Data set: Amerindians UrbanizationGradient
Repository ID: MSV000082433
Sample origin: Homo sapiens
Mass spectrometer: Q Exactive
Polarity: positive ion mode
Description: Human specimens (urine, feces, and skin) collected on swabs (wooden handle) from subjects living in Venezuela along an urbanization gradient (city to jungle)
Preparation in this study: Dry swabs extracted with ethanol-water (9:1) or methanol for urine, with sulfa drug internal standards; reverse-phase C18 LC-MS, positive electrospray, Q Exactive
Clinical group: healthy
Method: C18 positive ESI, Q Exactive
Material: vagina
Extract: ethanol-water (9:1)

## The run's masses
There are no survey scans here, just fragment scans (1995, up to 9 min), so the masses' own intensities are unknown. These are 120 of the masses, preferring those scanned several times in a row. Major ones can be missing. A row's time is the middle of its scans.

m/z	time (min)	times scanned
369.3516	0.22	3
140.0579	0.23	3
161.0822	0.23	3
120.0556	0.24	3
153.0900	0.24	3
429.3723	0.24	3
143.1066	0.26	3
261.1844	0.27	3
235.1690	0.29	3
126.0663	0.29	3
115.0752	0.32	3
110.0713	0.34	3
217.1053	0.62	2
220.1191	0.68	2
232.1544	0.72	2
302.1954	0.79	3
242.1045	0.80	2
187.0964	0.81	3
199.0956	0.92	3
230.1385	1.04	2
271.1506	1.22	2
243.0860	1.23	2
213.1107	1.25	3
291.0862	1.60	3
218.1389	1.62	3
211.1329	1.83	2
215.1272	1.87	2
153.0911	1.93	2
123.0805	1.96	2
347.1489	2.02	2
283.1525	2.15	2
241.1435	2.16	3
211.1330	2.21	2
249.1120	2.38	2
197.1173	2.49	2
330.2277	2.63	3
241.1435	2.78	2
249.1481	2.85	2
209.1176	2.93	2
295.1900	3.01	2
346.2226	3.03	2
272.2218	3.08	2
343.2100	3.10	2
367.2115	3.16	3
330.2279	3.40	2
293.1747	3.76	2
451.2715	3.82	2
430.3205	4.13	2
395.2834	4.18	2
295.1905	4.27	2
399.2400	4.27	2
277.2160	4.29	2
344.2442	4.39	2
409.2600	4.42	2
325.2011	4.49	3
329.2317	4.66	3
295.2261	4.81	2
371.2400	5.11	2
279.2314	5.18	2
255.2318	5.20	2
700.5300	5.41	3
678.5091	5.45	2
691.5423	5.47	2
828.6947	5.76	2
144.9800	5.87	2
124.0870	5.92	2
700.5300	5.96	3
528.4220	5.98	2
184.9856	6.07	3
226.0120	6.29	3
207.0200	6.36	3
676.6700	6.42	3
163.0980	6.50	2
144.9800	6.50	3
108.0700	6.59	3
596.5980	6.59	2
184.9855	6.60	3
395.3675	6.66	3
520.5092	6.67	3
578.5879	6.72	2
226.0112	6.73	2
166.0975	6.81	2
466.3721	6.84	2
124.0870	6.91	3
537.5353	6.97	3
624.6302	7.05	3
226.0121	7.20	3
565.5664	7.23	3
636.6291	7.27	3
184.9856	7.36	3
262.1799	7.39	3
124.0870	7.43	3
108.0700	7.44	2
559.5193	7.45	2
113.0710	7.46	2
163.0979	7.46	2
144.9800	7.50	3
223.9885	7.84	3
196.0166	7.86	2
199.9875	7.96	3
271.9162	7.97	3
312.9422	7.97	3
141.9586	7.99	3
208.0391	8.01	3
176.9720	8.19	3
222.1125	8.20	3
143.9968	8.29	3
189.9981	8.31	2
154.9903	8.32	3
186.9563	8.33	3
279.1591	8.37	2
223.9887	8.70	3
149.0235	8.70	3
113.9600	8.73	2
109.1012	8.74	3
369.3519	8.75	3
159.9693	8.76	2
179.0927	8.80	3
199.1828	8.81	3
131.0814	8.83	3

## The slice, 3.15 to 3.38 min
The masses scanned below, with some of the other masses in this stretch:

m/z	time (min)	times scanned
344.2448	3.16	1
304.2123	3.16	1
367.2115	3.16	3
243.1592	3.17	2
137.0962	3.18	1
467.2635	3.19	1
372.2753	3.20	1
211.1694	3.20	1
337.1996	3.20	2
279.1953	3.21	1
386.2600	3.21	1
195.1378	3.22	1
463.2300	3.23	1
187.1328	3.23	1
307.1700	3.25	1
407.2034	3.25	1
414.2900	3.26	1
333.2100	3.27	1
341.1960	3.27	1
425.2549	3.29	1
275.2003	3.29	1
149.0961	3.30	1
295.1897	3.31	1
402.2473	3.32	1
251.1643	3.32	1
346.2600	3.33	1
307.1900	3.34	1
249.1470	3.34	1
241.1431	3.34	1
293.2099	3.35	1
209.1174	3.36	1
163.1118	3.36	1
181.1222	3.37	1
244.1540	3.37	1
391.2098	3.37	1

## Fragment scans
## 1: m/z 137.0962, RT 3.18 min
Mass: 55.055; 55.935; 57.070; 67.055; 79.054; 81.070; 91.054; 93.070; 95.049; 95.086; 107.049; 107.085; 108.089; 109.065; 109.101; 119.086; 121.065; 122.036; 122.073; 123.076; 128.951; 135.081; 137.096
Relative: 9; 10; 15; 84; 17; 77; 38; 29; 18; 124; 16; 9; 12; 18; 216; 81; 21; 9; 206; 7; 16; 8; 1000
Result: Composition C9H13O+; not identified further.
Peak formulas, by exact mass: 57.070 C4H9+ (C5H4O lost); 67.055 C5H7+ (C4H6O lost); 79.054 C6H7+ (C3H6O lost); 81.070 C6H9+ (C3H4O lost); 91.054 C7H7+ (C2H6O lost); 93.070 C7H9+ (C2H4O lost); 95.049 C6H7O+ (C3H6 lost); 95.086 C7H11+ (C2H2O lost); 107.049 C7H7O+ (C2H6 lost); 107.085 C8H11+ (CH2O lost); 109.065 C7H9O+ (C2H4 lost); 109.101 C8H13+ (CO lost); 119.086 C9H11+ (H2O lost); 121.065 C8H9O+ (CH4 lost); 122.073 C8H10O+•; 137.096 C9H13O+ (precursor)

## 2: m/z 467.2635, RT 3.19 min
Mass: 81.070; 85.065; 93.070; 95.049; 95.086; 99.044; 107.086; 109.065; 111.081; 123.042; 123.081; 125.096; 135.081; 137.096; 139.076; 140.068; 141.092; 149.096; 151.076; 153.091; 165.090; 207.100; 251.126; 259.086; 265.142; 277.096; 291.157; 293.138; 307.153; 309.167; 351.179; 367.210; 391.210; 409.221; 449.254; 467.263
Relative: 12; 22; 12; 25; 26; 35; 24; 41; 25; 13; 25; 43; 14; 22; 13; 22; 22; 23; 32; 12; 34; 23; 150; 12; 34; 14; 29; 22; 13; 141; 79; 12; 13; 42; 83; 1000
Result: Ion formula probably C23H40NaO8+. This scan alone may not settle the call.
Peak formulas, by exact mass: 81.070 C6H9+; 85.065 C5H9O+; 93.070 C7H9+; 95.049 C6H7O+; 95.086 C7H11+; 99.044 C5H7O2+; 107.086 C8H11+; 109.065 C7H9O+; 111.081 C7H11O+; 123.042 C5H8NaO2+; 135.081 C9H11O+; 137.096 C9H13O+; 139.076 C8H11O2+; 141.092 C8H13O2+; 149.096 C10H13O+; 151.076 C9H11O2+; 153.091 C9H13O2+; 165.090 C10H13O2+; 251.126 C12H20NaO4+; 291.157 C15H24NaO4+; 293.138 C14H22NaO5+; 307.153 C15H24NaO5+; 309.167 C15H26NaO5+; 351.179 C17H28NaO6+; 449.254 C23H38NaO7+ (H2O lost); 467.263 C23H40NaO8+ (precursor)

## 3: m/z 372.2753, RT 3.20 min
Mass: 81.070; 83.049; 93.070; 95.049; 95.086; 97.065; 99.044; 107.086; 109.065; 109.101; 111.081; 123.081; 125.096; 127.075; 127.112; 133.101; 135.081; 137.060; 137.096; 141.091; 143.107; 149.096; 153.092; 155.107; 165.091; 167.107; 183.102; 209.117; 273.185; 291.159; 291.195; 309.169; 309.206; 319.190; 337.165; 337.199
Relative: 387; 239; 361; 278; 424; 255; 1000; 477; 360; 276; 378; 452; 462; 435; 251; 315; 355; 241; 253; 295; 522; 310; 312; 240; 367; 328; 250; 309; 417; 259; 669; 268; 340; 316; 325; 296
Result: C20H38NO5+; most likely C20H34O5 as [M+NH4]+. No structure assigned. This scan alone may not settle the call.
Peak formulas, by exact mass: 81.070 C6H9+; 83.049 C5H7O+; 93.070 C7H9+; 95.049 C6H7O+; 95.086 C7H11+; 97.065 C6H9O+; 99.044 C5H7O2+; 107.086 C8H11+; 109.065 C7H9O+; 109.101 C8H13+; 111.081 C7H11O+; 127.075 C7H11O2+; 127.112 C8H15O+; 135.081 C9H11O+; 137.060 C8H9O2+; 137.096 C9H13O+; 141.091 C8H13O2+; 143.107 C8H15O2+; 149.096 C10H13O+; 153.092 C9H13O2+; 155.107 C9H15O2+; 165.091 C10H13O2+; 167.107 C10H15O2+; 183.102 C10H15O3+; 273.185 C18H25O2+; 291.195 C18H27O3+; 309.206 C18H29O4+

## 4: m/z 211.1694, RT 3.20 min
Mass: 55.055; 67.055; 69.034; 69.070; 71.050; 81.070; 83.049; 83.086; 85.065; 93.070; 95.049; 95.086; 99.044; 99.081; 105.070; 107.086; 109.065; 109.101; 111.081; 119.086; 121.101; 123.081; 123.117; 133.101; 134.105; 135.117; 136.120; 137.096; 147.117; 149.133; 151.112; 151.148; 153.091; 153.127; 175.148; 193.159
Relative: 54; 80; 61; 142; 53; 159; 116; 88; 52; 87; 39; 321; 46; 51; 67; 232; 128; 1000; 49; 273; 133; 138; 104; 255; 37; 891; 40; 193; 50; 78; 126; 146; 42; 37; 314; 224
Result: C13H23O2+; most likely C13H22O2 as [M+H]+. No structure assigned.
Peak formulas, by exact mass: 55.055 C4H7+; 67.055 C5H7+; 69.034 C4H5O+; 69.070 C5H9+; 71.050 C4H7O+; 81.070 C6H9+; 83.049 C5H7O+; 83.086 C6H11+; 85.065 C5H9O+; 93.070 C7H9+; 95.086 C7H11+; 99.044 C5H7O2+; 99.081 C6H11O+; 105.070 C8H9+; 107.086 C8H11+; 109.065 C7H9O+; 109.101 C8H13+; 111.081 C7H11O+; 123.117 C9H15+ (C4H8O2 lost); 135.117 C10H15+ (C3H8O2 lost); 137.096 C9H13O+ (C4H10O lost); 147.117 C11H15+; 149.133 C11H17+ (C2H6O2 lost); 151.112 C10H15O+ (C3H8O lost); 151.148 C11H19+ (C2H4O2 lost); 153.091 C9H13O2+ (C4H10 lost); 175.148 C13H19+ (2 H2O lost); 193.159 C13H21O+ (H2O lost)

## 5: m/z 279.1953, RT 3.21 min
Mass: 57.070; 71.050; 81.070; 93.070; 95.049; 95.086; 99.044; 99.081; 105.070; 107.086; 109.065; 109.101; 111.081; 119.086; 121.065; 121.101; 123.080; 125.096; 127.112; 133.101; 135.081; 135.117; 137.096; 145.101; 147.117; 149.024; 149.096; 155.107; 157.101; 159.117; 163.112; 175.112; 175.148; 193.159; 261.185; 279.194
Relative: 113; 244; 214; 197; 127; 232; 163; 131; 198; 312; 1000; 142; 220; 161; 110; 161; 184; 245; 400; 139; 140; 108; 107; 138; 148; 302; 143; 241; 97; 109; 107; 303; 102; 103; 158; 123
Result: Composition C17H27O3+; not identified further.
Peak formulas, by exact mass: 57.070 C4H9+; 71.050 C4H7O+; 81.070 C6H9+; 93.070 C7H9+; 95.049 C6H7O+; 95.086 C7H11+; 99.044 C5H7O2+; 99.081 C6H11O+; 105.070 C8H9+; 107.086 C8H11+; 109.065 C7H9O+; 109.101 C8H13+; 111.081 C7H11O+; 119.086 C9H11+; 121.065 C8H9O+; 127.112 C8H15O+; 135.081 C9H11O+; 135.117 C10H15+; 137.096 C9H13O+; 145.101 C11H13+; 147.117 C11H15+; 149.096 C10H13O+; 155.107 C9H15O2+; 159.117 C12H15+; 163.112 C11H15O+; 175.112 C12H15O+; 175.148 C13H19+; 193.159 C13H21O+ (C4H6O2 lost); 261.185 C17H25O2+ (H2O lost); 279.194 C17H27O3+ (precursor)

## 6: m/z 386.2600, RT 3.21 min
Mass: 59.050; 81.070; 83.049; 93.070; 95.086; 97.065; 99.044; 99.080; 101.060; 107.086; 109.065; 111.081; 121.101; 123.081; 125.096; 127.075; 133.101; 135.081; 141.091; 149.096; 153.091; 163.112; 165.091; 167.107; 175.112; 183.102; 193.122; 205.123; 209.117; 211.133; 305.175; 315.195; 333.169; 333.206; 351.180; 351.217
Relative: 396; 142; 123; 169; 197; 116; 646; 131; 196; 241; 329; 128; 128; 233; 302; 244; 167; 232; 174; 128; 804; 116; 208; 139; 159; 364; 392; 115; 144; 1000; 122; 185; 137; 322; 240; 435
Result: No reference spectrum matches. No confident formula. By mass alone: 107.086 C8H11+, 95.086 C7H11+, 93.070 C7H9+, 81.070 C6H9+, 59.050 C3H7O+.

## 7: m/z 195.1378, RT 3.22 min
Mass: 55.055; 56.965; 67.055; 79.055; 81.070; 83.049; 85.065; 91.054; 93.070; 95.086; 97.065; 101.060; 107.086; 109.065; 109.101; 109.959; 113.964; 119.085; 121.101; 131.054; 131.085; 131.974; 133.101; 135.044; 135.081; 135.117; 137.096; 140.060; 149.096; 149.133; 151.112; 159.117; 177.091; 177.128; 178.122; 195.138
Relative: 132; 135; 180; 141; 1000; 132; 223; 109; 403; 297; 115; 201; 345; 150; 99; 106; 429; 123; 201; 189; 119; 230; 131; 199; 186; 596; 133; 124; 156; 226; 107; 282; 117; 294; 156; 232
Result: C12H19O2+; most likely C12H18O2 as [M+H]+. No structure assigned.
Peak formulas, by exact mass: 55.055 C4H7+; 67.055 C5H7+; 79.055 C6H7+; 81.070 C6H9+; 83.049 C5H7O+; 85.065 C5H9O+; 91.054 C7H7+; 93.070 C7H9+; 95.086 C7H11+; 97.065 C6H9O+ (C6H10O lost); 101.060 C5H9O2+ (C7H10 lost); 107.086 C8H11+ (C4H8O2 lost); 109.065 C7H9O+ (C5H10O lost); 109.101 C8H13+ (C4H6O2 lost); 119.085 C9H11+ (C3H8O2 lost); 131.085 C10H11+; 135.081 C9H11O+ (C3H8O lost); 135.117 C10H15+ (C2H4O2 lost); 137.096 C9H13O+ (C3H6O lost); 149.096 C10H13O+ (C2H6O lost); 149.133 C11H17+ (CH2O2 lost); 151.112 C10H15O+ (C2H4O lost); 159.117 C12H15+ (2 H2O lost); 177.128 C12H17O+ (H2O lost); 195.138 C12H19O2+ (precursor)

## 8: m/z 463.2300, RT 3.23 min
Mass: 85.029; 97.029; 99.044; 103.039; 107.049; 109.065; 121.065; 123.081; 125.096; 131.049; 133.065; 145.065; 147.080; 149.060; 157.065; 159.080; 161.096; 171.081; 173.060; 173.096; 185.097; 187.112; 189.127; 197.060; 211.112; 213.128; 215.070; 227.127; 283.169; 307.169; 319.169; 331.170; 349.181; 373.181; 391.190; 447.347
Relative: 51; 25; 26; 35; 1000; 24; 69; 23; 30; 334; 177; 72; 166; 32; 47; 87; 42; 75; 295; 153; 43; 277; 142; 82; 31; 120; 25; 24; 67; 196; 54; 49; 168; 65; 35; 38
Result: Level 2: 2-[1,7-bis(4-hydroxyphenyl)heptan-3-yloxy]-6-(hydroxymethyl)oxane-3,4,5-triol | C25H34O8 | [M+H]+ | OCC1OC(OC(CCCCc2ccc(O)cc2)CCc2ccc(O)cc2)C(O)C(O)C1O Stereochemistry is not determined.
Peak formulas, by exact mass: 85.029 C4H5O2+; 97.029 C5H5O2+; 103.039 C4H7O3+; 107.049 C7H7O+; 121.065 C8H9O+; 131.049 C9H7O+; 133.065 C9H9O+; 145.065 C10H9O+; 147.080 C10H11O+; 149.060 C9H9O2+; 157.065 C11H9O+; 159.080 C11H11O+; 161.096 C11H13O+; 171.081 C12H11O+; 173.060 C11H9O2+; 173.096 C12H13O+; 185.097 C13H13O+; 187.112 C13H15O+; 189.127 C13H17O+; 197.060 C13H9O2+; 211.112 C15H15O+; 213.128 C15H17O+; 215.070 C13H11O3+; 283.169 C19H23O2+; 319.169 C22H23O2+; 349.181 C23H25O3+; 373.181 C25H25O3+

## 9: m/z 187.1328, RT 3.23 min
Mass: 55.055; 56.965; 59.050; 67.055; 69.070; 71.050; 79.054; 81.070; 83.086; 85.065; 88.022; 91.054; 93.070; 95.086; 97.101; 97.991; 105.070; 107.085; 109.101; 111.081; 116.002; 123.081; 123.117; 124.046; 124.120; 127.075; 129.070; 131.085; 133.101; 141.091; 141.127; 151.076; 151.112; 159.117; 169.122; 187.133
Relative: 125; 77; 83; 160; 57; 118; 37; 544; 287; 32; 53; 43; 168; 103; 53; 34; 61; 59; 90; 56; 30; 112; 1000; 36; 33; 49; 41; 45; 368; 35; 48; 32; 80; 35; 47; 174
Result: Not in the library, but it fragments like 3-hydroxy-8-undecenoic acid (CCC=CCCCCC(O)CC(=O)O) offset by -14.0157 = -CH2. So [M+H]+ of C10H18O3. Treat the relationship as a lead only.
Peak formulas, by exact mass: 55.055 C4H7+; 59.050 C3H7O+; 67.055 C5H7+; 69.070 C5H9+; 71.050 C4H7O+; 79.054 C6H7+; 81.070 C6H9+; 83.086 C6H11+; 85.065 C5H9O+; 91.054 C7H7+; 93.070 C7H9+; 95.086 C7H11+ (C3H8O3 lost); 97.101 C7H13+ (C3H6O3 lost); 105.070 C8H9+; 107.085 C8H11+; 109.101 C8H13+ (C2H6O3 lost); 123.117 C9H15+ (CH2O2 + H2O lost); 127.075 C7H11O2+ (C3H8O lost); 141.127 C9H17O+ (CH2O2 lost); 151.112 C10H15O+ (2 H2O lost); 169.122 C10H17O2+ (H2O lost); 187.133 C10H19O3+ (precursor)

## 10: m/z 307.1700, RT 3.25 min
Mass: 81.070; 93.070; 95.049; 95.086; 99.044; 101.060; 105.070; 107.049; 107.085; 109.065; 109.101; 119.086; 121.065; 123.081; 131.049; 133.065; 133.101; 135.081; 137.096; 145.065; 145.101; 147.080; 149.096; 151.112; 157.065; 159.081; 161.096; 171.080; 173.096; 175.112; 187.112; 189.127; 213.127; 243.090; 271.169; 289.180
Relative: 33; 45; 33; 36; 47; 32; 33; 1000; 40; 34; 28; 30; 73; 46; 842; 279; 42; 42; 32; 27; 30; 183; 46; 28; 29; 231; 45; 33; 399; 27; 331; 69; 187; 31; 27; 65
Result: Composition C21H23O2+; not identified further.
Peak formulas, by exact mass: 93.070 C7H9+; 99.044 C5H7O2+; 107.049 C7H7O+; 121.065 C8H9O+; 131.049 C9H7O+; 133.065 C9H9O+; 135.081 C9H11O+; 147.080 C10H11O+; 149.096 C10H13O+; 159.081 C11H11O+; 161.096 C11H13O+; 173.096 C12H13O+; 187.112 C13H15O+; 189.127 C13H17O+; 213.127 C15H17O+ (C6H6O lost)

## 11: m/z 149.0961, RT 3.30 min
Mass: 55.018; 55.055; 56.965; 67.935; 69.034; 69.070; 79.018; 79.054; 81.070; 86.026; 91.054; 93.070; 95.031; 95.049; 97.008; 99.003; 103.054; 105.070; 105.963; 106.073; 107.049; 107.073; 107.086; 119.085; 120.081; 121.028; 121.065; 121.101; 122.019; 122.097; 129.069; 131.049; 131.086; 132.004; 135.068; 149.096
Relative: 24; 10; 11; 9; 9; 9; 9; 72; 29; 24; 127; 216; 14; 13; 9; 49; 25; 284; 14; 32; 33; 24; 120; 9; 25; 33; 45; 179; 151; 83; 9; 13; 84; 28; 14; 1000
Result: Composition C10H13O+; not identified further.
Peak formulas, by exact mass: 55.018 C3H3O+ (C7H10 lost); 79.054 C6H7+ (C4H6O lost); 81.070 C6H9+ (C4H4O lost); 91.054 C7H7+ (C3H6O lost); 93.070 C7H9+ (C3H4O lost); 95.049 C6H7O+ (C4H6 lost); 103.054 C8H7+ (C2H6O lost); 105.070 C8H9+ (C2H4O lost); 107.049 C7H7O+ (C3H6 lost); 107.086 C8H11+ (C2H2O lost); 121.065 C8H9O+ (C2H4 lost); 131.086 C10H11+ (H2O lost); 149.096 C10H13O+ (precursor)

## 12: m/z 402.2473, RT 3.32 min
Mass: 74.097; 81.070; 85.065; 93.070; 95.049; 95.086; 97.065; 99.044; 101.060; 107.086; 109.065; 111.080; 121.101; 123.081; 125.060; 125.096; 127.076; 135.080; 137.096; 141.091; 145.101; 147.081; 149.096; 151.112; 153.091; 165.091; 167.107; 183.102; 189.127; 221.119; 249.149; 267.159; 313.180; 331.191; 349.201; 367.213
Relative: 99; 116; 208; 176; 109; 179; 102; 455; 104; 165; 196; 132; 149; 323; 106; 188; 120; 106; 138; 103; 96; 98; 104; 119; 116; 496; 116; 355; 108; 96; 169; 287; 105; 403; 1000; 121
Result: C20H36NO7+; most likely C20H32O7 as [M+NH4]+. No structure assigned.
Peak formulas, by exact mass: 81.070 C6H9+; 85.065 C5H9O+; 93.070 C7H9+; 95.049 C6H7O+; 95.086 C7H11+; 97.065 C6H9O+; 99.044 C5H7O2+; 101.060 C5H9O2+; 107.086 C8H11+; 109.065 C7H9O+; 111.080 C7H11O+; 125.060 C7H9O2+; 127.076 C7H11O2+; 135.080 C9H11O+; 137.096 C9H13O+; 141.091 C8H13O2+; 145.101 C11H13+; 147.081 C10H11O+; 149.096 C10H13O+; 151.112 C10H15O+; 153.091 C9H13O2+; 165.091 C10H13O2+; 167.107 C10H15O2+; 183.102 C10H15O3+; 189.127 C13H17O+; 221.119 C13H17O3+; 267.159 C15H23O4+; 313.180 C20H25O3+; 331.191 C20H27O4+; 349.201 C20H29O5+ (2 H2O + NH3 lost); 367.213 C20H31O6+ (H2O + NH3 lost)

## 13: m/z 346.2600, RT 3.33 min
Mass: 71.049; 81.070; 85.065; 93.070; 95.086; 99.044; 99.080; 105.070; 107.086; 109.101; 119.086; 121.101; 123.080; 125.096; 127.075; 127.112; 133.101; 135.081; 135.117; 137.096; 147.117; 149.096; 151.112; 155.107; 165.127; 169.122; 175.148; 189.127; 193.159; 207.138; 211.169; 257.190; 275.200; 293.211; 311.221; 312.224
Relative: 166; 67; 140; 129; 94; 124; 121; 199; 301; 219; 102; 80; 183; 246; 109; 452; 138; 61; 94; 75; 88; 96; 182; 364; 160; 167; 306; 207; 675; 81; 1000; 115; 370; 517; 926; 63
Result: C18H36NO5+; most likely C18H32O5 as [M+NH4]+. No structure assigned.
Peak formulas, by exact mass: 71.049 C4H7O+; 81.070 C6H9+; 85.065 C5H9O+; 93.070 C7H9+; 95.086 C7H11+; 99.044 C5H7O2+; 99.080 C6H11O+; 105.070 C8H9+; 107.086 C8H11+; 109.101 C8H13+; 119.086 C9H11+; 127.075 C7H11O2+; 127.112 C8H15O+; 135.081 C9H11O+; 135.117 C10H15+; 137.096 C9H13O+; 147.117 C11H15+; 149.096 C10H13O+; 151.112 C10H15O+; 155.107 C9H15O2+; 165.127 C11H17O+; 169.122 C10H17O2+; 175.148 C13H19+; 189.127 C13H17O+; 211.169 C13H23O2+; 257.190 C18H25O+; 275.200 C18H27O2+; 293.211 C18H29O3+ (2 H2O + NH3 lost); 311.221 C18H31O4+ (H2O + NH3 lost)

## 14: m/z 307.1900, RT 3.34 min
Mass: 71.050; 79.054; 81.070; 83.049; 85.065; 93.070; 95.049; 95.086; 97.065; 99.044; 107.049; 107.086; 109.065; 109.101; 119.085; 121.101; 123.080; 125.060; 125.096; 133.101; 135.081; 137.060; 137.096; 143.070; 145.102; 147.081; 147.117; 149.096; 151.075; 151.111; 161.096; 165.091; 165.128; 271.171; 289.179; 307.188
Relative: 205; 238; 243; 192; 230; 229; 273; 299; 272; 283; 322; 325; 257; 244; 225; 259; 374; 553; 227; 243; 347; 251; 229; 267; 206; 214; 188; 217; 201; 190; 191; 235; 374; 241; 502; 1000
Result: Composition C18H27O4+; not identified further.
Peak formulas, by exact mass: 71.050 C4H7O+; 79.054 C6H7+; 81.070 C6H9+; 83.049 C5H7O+; 85.065 C5H9O+; 93.070 C7H9+; 95.049 C6H7O+; 95.086 C7H11+; 97.065 C6H9O+; 99.044 C5H7O2+; 107.049 C7H7O+; 107.086 C8H11+; 109.065 C7H9O+; 109.101 C8H13+; 119.085 C9H11+; 125.060 C7H9O2+; 135.081 C9H11O+; 137.060 C8H9O2+; 137.096 C9H13O+; 143.070 C7H11O3+; 145.102 C11H13+; 147.081 C10H11O+; 147.117 C11H15+; 149.096 C10H13O+; 151.075 C9H11O2+; 151.111 C10H15O+; 161.096 C11H13O+; 165.091 C10H13O2+; 165.128 C11H17O+; 271.171 C18H23O2+ (2 H2O lost); 289.179 C18H25O3+ (H2O lost); 307.188 C18H27O4+ (precursor)

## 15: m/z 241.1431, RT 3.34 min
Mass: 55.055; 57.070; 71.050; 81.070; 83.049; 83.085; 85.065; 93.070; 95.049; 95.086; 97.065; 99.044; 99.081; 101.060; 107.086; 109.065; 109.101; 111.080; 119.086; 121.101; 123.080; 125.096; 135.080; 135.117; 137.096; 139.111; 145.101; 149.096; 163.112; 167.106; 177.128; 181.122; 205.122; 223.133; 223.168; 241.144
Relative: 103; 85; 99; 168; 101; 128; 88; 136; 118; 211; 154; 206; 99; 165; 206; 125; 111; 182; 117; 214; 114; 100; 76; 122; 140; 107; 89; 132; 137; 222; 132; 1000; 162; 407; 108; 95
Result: C13H21O4+; most likely C13H20O4 as [M+H]+. No structure assigned.
Peak formulas, by exact mass: 55.055 C4H7+; 57.070 C4H9+; 71.050 C4H7O+; 81.070 C6H9+; 83.049 C5H7O+; 83.085 C6H11+; 85.065 C5H9O+; 93.070 C7H9+; 95.049 C6H7O+; 95.086 C7H11+; 97.065 C6H9O+; 99.044 C5H7O2+; 99.081 C6H11O+; 101.060 C5H9O2+; 107.086 C8H11+; 109.065 C7H9O+; 109.101 C8H13+; 111.080 C7H11O+; 119.086 C9H11+; 135.080 C9H11O+; 135.117 C10H15+; 137.096 C9H13O+; 139.111 C9H15O+; 145.101 C11H13+; 149.096 C10H13O+ (C3H8O3 lost); 163.112 C11H15O+ (C2H6O3 lost); 167.106 C10H15O2+ (C3H6O2 lost); 177.128 C12H17O+ (CH2O2 + H2O lost); 181.122 C11H17O2+ (C2H4O2 lost); 205.122 C13H17O2+ (2 H2O lost); 223.133 C13H19O3+ (H2O lost); 241.144 C13H21O4+ (precursor)

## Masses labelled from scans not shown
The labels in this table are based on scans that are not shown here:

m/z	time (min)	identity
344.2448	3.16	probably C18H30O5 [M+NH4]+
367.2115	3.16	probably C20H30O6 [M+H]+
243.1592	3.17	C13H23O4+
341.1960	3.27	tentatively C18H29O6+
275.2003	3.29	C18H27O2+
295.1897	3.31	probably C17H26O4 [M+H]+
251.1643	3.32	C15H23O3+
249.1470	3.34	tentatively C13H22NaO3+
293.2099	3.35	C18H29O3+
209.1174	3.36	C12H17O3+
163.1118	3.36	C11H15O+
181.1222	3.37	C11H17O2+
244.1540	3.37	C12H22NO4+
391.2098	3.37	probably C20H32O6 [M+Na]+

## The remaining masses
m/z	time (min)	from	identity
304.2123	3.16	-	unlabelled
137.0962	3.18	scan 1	C9H13O+
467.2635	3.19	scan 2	tentatively C23H40NaO8+
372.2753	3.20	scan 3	probably C20H34O5 [M+NH4]+
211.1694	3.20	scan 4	probably C13H22O2 [M+H]+
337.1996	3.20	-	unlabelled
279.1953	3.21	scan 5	C17H27O3+
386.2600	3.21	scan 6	unlabelled
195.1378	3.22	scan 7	probably C12H18O2 [M+H]+
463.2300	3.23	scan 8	putatively 2-[1,7-bis(4-hydroxyphenyl)heptan-3-yloxy]-6-(hydroxymethyl)oxane-3,4,5-triol or an isomer, C25H34O8 [M+H]+
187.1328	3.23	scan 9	probably C10H18O3 [M+H]+
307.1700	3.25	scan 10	C21H23O2+
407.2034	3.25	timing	probably [M+Na]+ of the molecule that gives 402.2473 (C20H32O7)
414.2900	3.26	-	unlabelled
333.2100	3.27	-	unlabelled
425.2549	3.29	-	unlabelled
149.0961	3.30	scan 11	C10H13O+
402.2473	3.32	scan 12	probably C20H32O7 [M+NH4]+
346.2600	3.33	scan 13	probably C18H32O5 [M+NH4]+
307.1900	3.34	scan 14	C18H27O4+
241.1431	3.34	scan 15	probably C13H20O4 [M+H]+

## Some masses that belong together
- At 3.32 min, 2 masses probably come from one molecule, C20H32O7: 402.2473 [M+NH4]+ and 407.2034 [M+Na]+.